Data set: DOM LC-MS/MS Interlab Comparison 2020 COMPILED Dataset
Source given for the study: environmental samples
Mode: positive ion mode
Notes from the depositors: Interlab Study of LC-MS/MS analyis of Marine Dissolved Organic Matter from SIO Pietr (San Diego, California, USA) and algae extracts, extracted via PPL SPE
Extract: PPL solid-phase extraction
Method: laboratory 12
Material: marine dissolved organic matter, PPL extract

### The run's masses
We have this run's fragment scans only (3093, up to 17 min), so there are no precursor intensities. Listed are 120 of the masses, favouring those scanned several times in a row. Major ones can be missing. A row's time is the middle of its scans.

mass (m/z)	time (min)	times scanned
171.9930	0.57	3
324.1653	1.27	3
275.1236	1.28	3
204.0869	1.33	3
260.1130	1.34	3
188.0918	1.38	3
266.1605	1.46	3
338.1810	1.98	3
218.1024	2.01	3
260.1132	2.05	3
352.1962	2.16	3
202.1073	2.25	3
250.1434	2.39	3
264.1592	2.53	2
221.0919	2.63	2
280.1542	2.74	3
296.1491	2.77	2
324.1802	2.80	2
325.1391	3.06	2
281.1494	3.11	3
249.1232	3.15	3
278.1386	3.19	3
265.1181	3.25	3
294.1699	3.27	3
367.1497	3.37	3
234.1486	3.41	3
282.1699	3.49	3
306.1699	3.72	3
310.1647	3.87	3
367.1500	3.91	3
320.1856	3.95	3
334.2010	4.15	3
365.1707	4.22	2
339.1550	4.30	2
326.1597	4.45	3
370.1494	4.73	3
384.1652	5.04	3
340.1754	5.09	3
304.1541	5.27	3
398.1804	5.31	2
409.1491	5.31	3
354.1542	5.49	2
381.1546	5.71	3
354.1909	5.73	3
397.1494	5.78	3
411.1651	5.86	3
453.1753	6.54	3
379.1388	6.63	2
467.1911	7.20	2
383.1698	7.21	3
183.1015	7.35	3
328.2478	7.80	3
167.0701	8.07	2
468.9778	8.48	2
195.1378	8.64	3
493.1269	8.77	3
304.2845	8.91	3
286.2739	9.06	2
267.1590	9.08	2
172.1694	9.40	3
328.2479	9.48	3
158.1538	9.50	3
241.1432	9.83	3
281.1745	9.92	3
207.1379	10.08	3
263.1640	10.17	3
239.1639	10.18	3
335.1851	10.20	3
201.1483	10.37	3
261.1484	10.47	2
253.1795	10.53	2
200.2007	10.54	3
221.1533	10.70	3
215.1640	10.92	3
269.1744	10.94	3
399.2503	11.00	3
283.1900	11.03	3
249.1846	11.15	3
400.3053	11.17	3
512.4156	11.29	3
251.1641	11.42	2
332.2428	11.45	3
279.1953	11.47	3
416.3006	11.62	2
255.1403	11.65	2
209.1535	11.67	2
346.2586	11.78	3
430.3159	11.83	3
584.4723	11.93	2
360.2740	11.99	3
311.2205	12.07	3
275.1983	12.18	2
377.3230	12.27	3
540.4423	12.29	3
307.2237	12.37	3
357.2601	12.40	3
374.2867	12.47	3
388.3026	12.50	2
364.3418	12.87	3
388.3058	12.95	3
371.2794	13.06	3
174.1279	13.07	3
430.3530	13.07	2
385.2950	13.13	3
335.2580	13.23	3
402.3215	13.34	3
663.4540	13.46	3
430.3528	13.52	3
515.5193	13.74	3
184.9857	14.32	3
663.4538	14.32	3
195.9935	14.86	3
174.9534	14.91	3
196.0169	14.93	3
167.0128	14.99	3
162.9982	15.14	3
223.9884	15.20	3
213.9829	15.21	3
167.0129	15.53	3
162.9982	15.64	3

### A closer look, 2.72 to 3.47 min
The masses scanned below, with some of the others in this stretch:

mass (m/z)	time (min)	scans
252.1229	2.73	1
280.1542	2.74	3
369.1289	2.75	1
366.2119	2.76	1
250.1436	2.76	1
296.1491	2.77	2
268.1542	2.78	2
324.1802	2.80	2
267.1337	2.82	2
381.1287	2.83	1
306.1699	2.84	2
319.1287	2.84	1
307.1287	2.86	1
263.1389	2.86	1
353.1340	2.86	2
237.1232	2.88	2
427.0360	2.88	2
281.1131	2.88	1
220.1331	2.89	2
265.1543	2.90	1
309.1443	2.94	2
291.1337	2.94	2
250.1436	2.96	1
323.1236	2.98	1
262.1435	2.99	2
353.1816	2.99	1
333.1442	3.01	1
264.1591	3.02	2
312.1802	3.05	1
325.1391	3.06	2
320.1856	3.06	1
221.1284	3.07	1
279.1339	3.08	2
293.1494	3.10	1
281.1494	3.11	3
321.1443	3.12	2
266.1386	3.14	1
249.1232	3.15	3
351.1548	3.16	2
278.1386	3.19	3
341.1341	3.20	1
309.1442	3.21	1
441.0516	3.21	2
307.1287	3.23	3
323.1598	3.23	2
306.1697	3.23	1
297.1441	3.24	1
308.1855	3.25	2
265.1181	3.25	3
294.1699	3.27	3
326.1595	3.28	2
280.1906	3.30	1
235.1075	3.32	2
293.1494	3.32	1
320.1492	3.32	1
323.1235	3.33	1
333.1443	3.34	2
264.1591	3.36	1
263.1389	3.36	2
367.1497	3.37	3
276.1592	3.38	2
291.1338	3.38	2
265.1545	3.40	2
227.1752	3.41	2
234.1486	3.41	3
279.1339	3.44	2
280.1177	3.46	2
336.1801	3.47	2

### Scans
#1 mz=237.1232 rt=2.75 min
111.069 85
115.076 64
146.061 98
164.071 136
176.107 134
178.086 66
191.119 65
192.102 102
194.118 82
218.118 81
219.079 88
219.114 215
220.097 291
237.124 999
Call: The ion is C12H17N2O3+. Confidence 1.00.
Peak assignments:
- 115.076 = C6H11O2+
- 146.061 = C9H8NO+
- 164.071 = C9H10NO2+
- 176.107 = C11H14NO+
- 178.086 = C10H12NO2+
- 191.119 = C11H15N2O+
- 192.102 = C11H14NO2+
- 194.118 = C11H16NO2+
- 219.114 = C12H15N2O2+
- 220.097 = C12H14NO3+
- 237.124 = C12H17N2O3+ (precursor)

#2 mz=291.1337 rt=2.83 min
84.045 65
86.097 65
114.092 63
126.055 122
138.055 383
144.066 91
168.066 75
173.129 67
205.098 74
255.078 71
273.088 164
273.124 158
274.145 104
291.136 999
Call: The ion is C15H19N2O4+. Confidence 0.97.
Peak assignments:
- 84.045 = C4H6NO+
- 86.097 = C5H12N+
- 114.092 = C6H12NO+
- 126.055 = C6H8NO2+
- 138.055 = C7H8NO2+
- 144.066 = C6H10NO3+
- 168.066 = C8H10NO3+
- 205.098 = C11H13N2O2+
- 273.124 = C15H17N2O3+
- 291.136 = C15H19N2O4+ (precursor)

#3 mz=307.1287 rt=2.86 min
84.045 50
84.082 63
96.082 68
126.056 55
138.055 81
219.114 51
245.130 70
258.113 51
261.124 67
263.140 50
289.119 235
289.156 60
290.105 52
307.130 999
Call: The ion is C15H19N2O5+. Confidence 0.96.
Peak assignments:
- 84.045 = C4H6NO+
- 84.082 = C5H10N+
- 96.082 = C6H10N+
- 126.056 = C6H8NO2+
- 138.055 = C7H8NO2+
- 219.114 = C12H15N2O2+
- 245.130 = C14H17N2O2+
- 261.124 = C14H17N2O3+
- 263.140 = C14H19N2O3+
- 289.119 = C15H17N2O4+
- 307.130 = C15H19N2O5+ (precursor)

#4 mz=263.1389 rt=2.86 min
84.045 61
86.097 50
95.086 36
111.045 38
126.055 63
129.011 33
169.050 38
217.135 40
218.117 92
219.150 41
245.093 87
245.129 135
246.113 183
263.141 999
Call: The ion is C14H19N2O3+. Confidence 0.99.
Peak assignments:
- 84.045 = C4H6NO+
- 86.097 = C5H12N+
- 95.086 = C7H11+
- 111.045 = C6H7O2+
- 126.055 = C6H8NO2+
- 217.135 = C13H17N2O+
- 219.150 = C13H19N2O+
- 245.129 = C14H17N2O2+
- 246.113 = C14H16NO3+
- 263.141 = C14H19N2O3+ (precursor)

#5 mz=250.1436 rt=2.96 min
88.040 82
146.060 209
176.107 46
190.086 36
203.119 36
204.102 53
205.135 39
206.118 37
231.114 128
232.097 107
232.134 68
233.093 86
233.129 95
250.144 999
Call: The ion is C14H20NO3+. Confidence 0.99.
Peak assignments:
- 88.040 = C3H6NO2+
- 146.060 = C9H8NO+
- 176.107 = C11H14NO+
- 190.086 = C11H12NO2+
- 204.102 = C12H14NO2+
- 206.118 = C12H16NO2+
- 232.134 = C14H18NO2+
- 250.144 = C14H20NO3+ (precursor)

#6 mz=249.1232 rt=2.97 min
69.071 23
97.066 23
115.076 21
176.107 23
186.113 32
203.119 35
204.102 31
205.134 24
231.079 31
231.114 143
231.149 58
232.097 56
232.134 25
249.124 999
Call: The ion is C13H17N2O3+. Possibly formed in the source. Confidence 1.00.
Peak assignments:
- 69.071 = C5H9+
- 97.066 = C6H9O+
- 115.076 = C6H11O2+
- 176.107 = C11H14NO+
- 203.119 = C12H15N2O+
- 205.134 = C12H17N2O+
- 231.114 = C13H15N2O2+
- 232.097 = C13H14NO3+
- 249.124 = C13H17N2O3+ (precursor)

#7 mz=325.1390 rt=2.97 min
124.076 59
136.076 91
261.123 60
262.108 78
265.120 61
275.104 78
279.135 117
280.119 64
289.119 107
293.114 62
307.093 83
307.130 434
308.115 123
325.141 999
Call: The ion is C15H21N2O6+. Confidence 0.99.
Peak assignments:
- 124.076 = C7H10NO+
- 136.076 = C8H10NO+
- 262.108 = C14H16NO4+
- 265.120 = C13H17N2O4+
- 275.104 = C14H15N2O4+
- 279.135 = C14H19N2O4+
- 280.119 = C14H18NO5+
- 289.119 = C15H17N2O4+
- 293.114 = C14H17N2O5+
- 307.130 = C15H19N2O5+
- 308.115 = C15H18NO6+
- 325.141 = C15H21N2O6+ (precursor)

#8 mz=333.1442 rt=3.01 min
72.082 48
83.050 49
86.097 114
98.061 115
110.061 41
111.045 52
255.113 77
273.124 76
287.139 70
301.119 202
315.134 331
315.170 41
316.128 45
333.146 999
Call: The ion is C17H21N2O5+. Confidence 0.99.
Peak assignments:
- 72.082 = C4H10N+
- 83.050 = C5H7O+
- 86.097 = C5H12N+
- 98.061 = C5H8NO+
- 110.061 = C6H8NO+
- 111.045 = C6H7O2+
- 255.113 = C15H15N2O2+
- 273.124 = C15H17N2O3+
- 301.119 = C16H17N2O4+
- 315.134 = C17H19N2O4+
- 333.146 = C17H21N2O5+ (precursor)

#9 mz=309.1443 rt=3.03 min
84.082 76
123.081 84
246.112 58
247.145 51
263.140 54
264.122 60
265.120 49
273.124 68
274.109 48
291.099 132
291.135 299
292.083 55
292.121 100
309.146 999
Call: The ion is C15H21N2O5+. Confidence 0.99.
Peak assignments:
- 84.082 = C5H10N+
- 247.145 = C14H19N2O2+
- 263.140 = C14H19N2O3+
- 265.120 = C13H17N2O4+
- 273.124 = C15H17N2O3+
- 274.109 = C15H16NO4+
- 291.135 = C15H19N2O4+
- 309.146 = C15H21N2O5+ (precursor)

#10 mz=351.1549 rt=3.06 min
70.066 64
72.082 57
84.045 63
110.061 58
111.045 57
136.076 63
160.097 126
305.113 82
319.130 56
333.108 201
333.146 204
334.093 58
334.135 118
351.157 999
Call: The ion is C17H23N2O6+. Confidence 0.99.
Peak assignments:
- 70.066 = C4H8N+
- 72.082 = C4H10N+
- 84.045 = C4H6NO+
- 110.061 = C6H8NO+
- 111.045 = C6H7O2+
- 136.076 = C8H10NO+
- 160.097 = C7H14NO3+
- 319.130 = C16H19N2O5+
- 333.146 = C17H21N2O5+
- 351.157 = C17H23N2O6+ (precursor)

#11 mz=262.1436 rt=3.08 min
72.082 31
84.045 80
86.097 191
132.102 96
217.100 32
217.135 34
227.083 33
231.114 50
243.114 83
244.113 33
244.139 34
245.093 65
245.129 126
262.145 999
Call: The ion is C15H20NO3+. Confidence 0.91.
Peak assignments:
- 72.082 = C4H10N+
- 84.045 = C4H6NO+
- 86.097 = C5H12N+
- 132.102 = C6H14NO2+
- 262.145 = C15H20NO3+ (precursor)

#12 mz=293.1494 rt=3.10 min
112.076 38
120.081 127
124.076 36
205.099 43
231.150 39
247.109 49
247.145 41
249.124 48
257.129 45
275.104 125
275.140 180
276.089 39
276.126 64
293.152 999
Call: The ion is C15H21N2O4+. Confidence 0.94.
Peak assignments:
- 112.076 = C6H10NO+
- 120.081 = C8H10N+
- 124.076 = C7H10NO+
- 205.099 = C11H13N2O2+
- 231.150 = C14H19N2O+
- 247.109 = C13H15N2O3+
- 247.145 = C14H19N2O2+
- 249.124 = C13H17N2O3+
- 257.129 = C15H17N2O2+
- 275.140 = C15H19N2O3+
- 293.152 = C15H21N2O4+ (precursor)

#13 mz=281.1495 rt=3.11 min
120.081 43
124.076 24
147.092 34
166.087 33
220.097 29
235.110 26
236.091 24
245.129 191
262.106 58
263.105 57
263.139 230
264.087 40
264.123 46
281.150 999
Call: The ion is C14H21N2O4+. Confidence 1.00.
Peak assignments:
- 120.081 = C8H10N+
- 124.076 = C7H10NO+
- 147.092 = C9H11N2+
- 166.087 = C9H12NO2+
- 220.097 = C12H14NO3+
- 245.129 = C14H17N2O2+
- 263.139 = C14H19N2O3+
- 264.123 = C14H18NO4+
- 281.150 = C14H21N2O4+ (precursor)

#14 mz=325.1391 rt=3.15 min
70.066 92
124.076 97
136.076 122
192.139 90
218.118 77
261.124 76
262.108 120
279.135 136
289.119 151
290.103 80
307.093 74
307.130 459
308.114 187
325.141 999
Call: The ion is C15H21N2O6+. Confidence 0.99.
Peak assignments:
- 70.066 = C4H8N+
- 124.076 = C7H10NO+
- 136.076 = C8H10NO+
- 192.139 = C12H18NO+
- 218.118 = C13H16NO2+
- 261.124 = C14H17N2O3+
- 262.108 = C14H16NO4+
- 279.135 = C14H19N2O4+
- 289.119 = C15H17N2O4+
- 290.103 = C15H16NO5+
- 307.130 = C15H19N2O5+
- 308.114 = C15H18NO6+
- 325.141 = C15H21N2O6+ (precursor)

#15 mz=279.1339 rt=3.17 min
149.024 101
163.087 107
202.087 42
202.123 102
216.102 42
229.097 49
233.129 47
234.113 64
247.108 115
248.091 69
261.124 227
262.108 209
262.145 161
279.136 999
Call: The ion is C14H19N2O4+. Confidence 0.90.
Peak assignments:
- 149.024 = C8H5O3+
- 163.087 = C9H11N2O+
- 202.087 = C12H12NO2+
- 202.123 = C13H16NO+
- 216.102 = C13H14NO2+
- 229.097 = C13H13N2O2+
- 233.129 = C13H17N2O2+
- 234.113 = C13H16NO3+
- 247.108 = C13H15N2O3+
- 261.124 = C14H17N2O3+
- 262.108 = C14H16NO4+
- 279.136 = C14H19N2O4+ (precursor)

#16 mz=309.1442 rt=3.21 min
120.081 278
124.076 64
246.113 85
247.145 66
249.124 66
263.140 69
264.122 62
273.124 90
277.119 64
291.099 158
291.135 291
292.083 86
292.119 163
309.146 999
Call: The ion is C15H21N2O5+. Confidence 0.99.
Peak assignments:
- 120.081 = C8H10N+
- 124.076 = C7H10NO+
- 246.113 = C14H16NO3+
- 247.145 = C14H19N2O2+
- 249.124 = C13H17N2O3+
- 263.140 = C14H19N2O3+
- 273.124 = C15H17N2O3+
- 277.119 = C14H17N2O4+
- 291.135 = C15H19N2O4+
- 292.119 = C15H18NO5+
- 309.146 = C15H21N2O5+ (precursor)

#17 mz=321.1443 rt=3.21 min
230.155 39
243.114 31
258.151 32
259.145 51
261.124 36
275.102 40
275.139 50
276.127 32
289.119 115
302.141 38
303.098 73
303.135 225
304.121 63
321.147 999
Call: The ion is C16H21N2O5+. Confidence 0.99.
Peak assignments:
- 230.155 = C15H20NO+
- 243.114 = C14H15N2O2+
- 259.145 = C15H19N2O2+
- 261.124 = C14H17N2O3+
- 275.139 = C15H19N2O3+
- 289.119 = C15H17N2O4+
- 303.135 = C16H19N2O4+
- 321.147 = C16H21N2O5+ (precursor)

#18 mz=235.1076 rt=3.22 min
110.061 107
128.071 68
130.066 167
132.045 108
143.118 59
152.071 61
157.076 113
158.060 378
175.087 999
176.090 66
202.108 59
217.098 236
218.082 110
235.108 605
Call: The ion is C12H15N2O3+. Confidence 1.00.
Peak assignments:
- 110.061 = C6H8NO+
- 128.071 = C6H10NO2+
- 130.066 = C9H8N+
- 132.045 = C8H6NO+
- 152.071 = C8H10NO2+
- 157.076 = C10H9N2+
- 158.060 = C10H8NO+
- 175.087 = C10H11N2O+
- 217.098 = C12H13N2O2+
- 218.082 = C12H12NO3+
- 235.108 = C12H15N2O3+ (precursor)

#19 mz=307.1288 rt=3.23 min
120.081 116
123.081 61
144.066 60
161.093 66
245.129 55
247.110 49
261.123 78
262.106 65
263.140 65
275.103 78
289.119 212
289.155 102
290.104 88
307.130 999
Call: The ion is C15H19N2O5+. Confidence 0.94.
Peak assignments:
- 120.081 = C8H10N+
- 144.066 = C6H10NO3+
- 161.093 = C6H13N2O3+
- 245.129 = C14H17N2O2+
- 247.110 = C13H15N2O3+
- 263.140 = C14H19N2O3+
- 275.103 = C14H15N2O4+
- 289.119 = C15H17N2O4+
- 290.104 = C15H16NO5+
- 307.130 = C15H19N2O5+ (precursor)

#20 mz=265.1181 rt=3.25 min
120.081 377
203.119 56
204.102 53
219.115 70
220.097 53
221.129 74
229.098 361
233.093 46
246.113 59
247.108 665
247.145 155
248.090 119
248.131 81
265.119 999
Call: Best ion formula, uncertain: C13H17N2O4+. Confidence 0.75.
Peak assignments:
- 120.081 = C8H10N+
- 203.119 = C12H15N2O+
- 204.102 = C12H14NO2+
- 219.115 = C12H15N2O2+
- 220.097 = C12H14NO3+
- 221.129 = C12H17N2O2+
- 229.098 = C13H13N2O2+
- 233.093 = C12H13N2O3+
- 247.108 = C13H15N2O3+
- 265.119 = C13H17N2O4+ (precursor)

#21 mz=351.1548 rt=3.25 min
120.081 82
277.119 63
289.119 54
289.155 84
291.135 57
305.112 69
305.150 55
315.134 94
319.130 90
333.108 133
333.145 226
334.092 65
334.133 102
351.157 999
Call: Best ion formula, uncertain: C17H23N2O6+. Confidence 0.84.
Peak assignments:
- 120.081 = C8H10N+
- 277.119 = C14H17N2O4+
- 289.119 = C15H17N2O4+
- 289.155 = C16H21N2O3+
- 291.135 = C15H19N2O4+
- 305.150 = C16H21N2O4+
- 315.134 = C17H19N2O4+
- 319.130 = C16H19N2O5+
- 333.145 = C17H21N2O5+
- 351.157 = C17H23N2O6+ (precursor)

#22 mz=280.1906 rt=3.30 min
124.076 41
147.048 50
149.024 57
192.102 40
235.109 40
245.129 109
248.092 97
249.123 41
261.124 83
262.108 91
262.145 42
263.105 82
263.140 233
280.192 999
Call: Best ion formula, uncertain: C16H26NO3+. This spectrum alone may not be enough to confirm it.

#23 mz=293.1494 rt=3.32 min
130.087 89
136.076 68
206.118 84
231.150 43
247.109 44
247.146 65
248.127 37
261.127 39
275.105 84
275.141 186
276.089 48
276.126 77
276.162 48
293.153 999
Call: Ion C15H21N2O4+, likely [M+H]+ of C15H20N2O4; structure open. Confidence 0.74.
Peak assignments:
- 130.087 = C6H12NO2+
- 136.076 = C8H10NO+
- 206.118 = C12H16NO2+
- 231.150 = C14H19N2O+
- 247.109 = C13H15N2O3+
- 247.146 = C14H19N2O2+
- 275.141 = C15H19N2O3+
- 293.153 = C15H21N2O4+ (precursor)
Structure candidates for C15H20N2O4 [M+H]+, most likely first:
- Bripiodionen, CC(C)C1OC(=C2C(=O)C(CC(N)=O)N=C2O)C=CC1C: 13%
- other: 87%

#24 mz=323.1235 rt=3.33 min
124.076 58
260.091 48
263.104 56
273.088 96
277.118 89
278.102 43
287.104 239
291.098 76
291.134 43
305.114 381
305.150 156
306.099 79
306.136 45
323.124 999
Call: The ion is C15H19N2O6+. Confidence 0.99.
Peak assignments:
- 124.076 = C7H10NO+
- 263.104 = C13H15N2O4+
- 273.088 = C14H13N2O4+
- 277.118 = C14H17N2O4+
- 287.104 = C15H15N2O4+
- 291.098 = C14H15N2O5+
- 305.114 = C15H17N2O5+
- 306.099 = C15H16NO6+
- 323.124 = C15H19N2O6+ (precursor)

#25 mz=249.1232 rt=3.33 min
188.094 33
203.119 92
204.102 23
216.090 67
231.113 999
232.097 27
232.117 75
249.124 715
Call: The ion is C13H17N2O3+. Confidence 1.00.
Peak assignments:
- 203.119 = C12H15N2O+
- 231.113 = C13H15N2O2+
- 249.124 = C13H17N2O3+ (precursor)

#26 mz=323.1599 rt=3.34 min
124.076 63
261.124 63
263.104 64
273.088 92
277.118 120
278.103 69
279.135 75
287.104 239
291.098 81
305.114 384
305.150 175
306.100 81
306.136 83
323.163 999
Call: Best ion formula, uncertain: C16H23N2O5+. This spectrum alone may not be enough to confirm it.

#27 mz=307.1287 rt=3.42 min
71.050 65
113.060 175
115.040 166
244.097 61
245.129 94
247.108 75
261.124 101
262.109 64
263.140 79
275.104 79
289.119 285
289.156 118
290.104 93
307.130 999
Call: The ion is C15H19N2O5+. Confidence 0.99.
Peak assignments:
- 71.050 = C4H7O+
- 113.060 = C6H9O2+
- 115.040 = C5H7O3+
- 245.129 = C14H17N2O2+
- 247.108 = C13H15N2O3+
- 261.124 = C14H17N2O3+
- 262.109 = C14H16NO4+
- 263.140 = C14H19N2O3+
- 275.104 = C14H15N2O4+
- 289.119 = C15H17N2O4+
- 290.104 = C15H16NO5+
- 307.130 = C15H19N2O5+ (precursor)

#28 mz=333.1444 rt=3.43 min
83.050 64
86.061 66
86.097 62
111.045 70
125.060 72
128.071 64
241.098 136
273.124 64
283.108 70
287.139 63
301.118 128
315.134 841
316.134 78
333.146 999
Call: The ion is C17H21N2O5+. Confidence 0.97.
Peak assignments:
- 83.050 = C5H7O+
- 86.061 = C4H8NO+
- 86.097 = C5H12N+
- 111.045 = C6H7O2+
- 125.060 = C7H9O2+
- 128.071 = C6H10NO2+
- 241.098 = C14H13N2O2+
- 273.124 = C15H17N2O3+
- 301.118 = C16H17N2O4+
- 315.134 = C17H19N2O4+
- 333.146 = C17H21N2O5+ (precursor)

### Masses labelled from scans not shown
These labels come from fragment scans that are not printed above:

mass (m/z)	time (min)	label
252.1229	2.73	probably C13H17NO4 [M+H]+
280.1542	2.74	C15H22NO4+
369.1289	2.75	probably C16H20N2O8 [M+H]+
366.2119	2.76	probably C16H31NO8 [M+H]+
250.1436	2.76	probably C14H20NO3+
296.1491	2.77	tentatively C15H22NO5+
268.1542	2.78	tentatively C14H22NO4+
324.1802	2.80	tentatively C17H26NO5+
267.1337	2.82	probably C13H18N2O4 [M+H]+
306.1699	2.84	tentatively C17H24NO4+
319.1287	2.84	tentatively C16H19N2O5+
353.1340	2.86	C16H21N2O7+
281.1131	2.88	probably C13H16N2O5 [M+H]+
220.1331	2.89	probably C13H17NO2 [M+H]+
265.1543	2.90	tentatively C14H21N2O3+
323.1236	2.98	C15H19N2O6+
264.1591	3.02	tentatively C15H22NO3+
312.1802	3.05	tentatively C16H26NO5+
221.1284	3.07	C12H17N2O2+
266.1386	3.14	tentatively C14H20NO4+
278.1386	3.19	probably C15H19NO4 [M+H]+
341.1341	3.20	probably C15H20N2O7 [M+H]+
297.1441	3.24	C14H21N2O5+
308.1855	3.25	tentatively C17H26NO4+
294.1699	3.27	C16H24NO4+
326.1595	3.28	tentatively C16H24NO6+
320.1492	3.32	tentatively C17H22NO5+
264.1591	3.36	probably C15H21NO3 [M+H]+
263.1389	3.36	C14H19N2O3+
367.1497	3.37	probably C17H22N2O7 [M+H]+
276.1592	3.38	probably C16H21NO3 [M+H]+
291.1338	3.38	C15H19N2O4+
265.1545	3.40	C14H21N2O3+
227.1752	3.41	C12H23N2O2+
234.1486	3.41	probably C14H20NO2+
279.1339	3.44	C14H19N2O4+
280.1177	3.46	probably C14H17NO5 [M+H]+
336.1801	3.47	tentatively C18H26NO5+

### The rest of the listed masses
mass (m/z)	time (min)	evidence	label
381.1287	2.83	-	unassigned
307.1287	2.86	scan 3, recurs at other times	C15H19N2O5+ (perhaps background, or a peak's tail)
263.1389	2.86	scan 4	C14H19N2O3+
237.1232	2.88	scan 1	C12H17N2O3+
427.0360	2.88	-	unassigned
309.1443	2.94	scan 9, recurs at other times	C15H21N2O5+ (perhaps background, or a peak's tail)
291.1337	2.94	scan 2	C15H19N2O4+
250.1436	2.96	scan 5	C14H20NO3+
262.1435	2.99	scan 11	C15H20NO3+
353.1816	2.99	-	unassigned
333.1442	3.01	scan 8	C17H21N2O5+
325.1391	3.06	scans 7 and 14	C15H21N2O6+
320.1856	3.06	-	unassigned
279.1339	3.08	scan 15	C14H19N2O4+
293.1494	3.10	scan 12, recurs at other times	C15H21N2O4+ (perhaps background, or a peak's tail)
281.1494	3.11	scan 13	C14H21N2O4+
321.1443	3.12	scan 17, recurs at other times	C16H21N2O5+ (perhaps background, or a peak's tail)
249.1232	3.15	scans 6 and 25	C13H17N2O3+
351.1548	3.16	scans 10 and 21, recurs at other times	C17H23N2O6+ (perhaps background, or a peak's tail)
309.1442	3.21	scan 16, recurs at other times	C15H21N2O5+ (perhaps background, or a peak's tail)
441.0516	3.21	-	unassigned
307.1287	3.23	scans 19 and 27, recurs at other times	C15H19N2O5+ (perhaps background, or a peak's tail)
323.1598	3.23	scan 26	tentatively C16H23N2O5+
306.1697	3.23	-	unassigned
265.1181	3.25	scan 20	tentatively C13H17N2O4+
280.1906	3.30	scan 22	tentatively C16H26NO3+
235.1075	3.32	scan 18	C12H15N2O3+
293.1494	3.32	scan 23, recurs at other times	probably C15H20N2O4 [M+H]+ (perhaps background, or a peak's tail)
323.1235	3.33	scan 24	C15H19N2O6+
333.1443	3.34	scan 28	C17H21N2O5+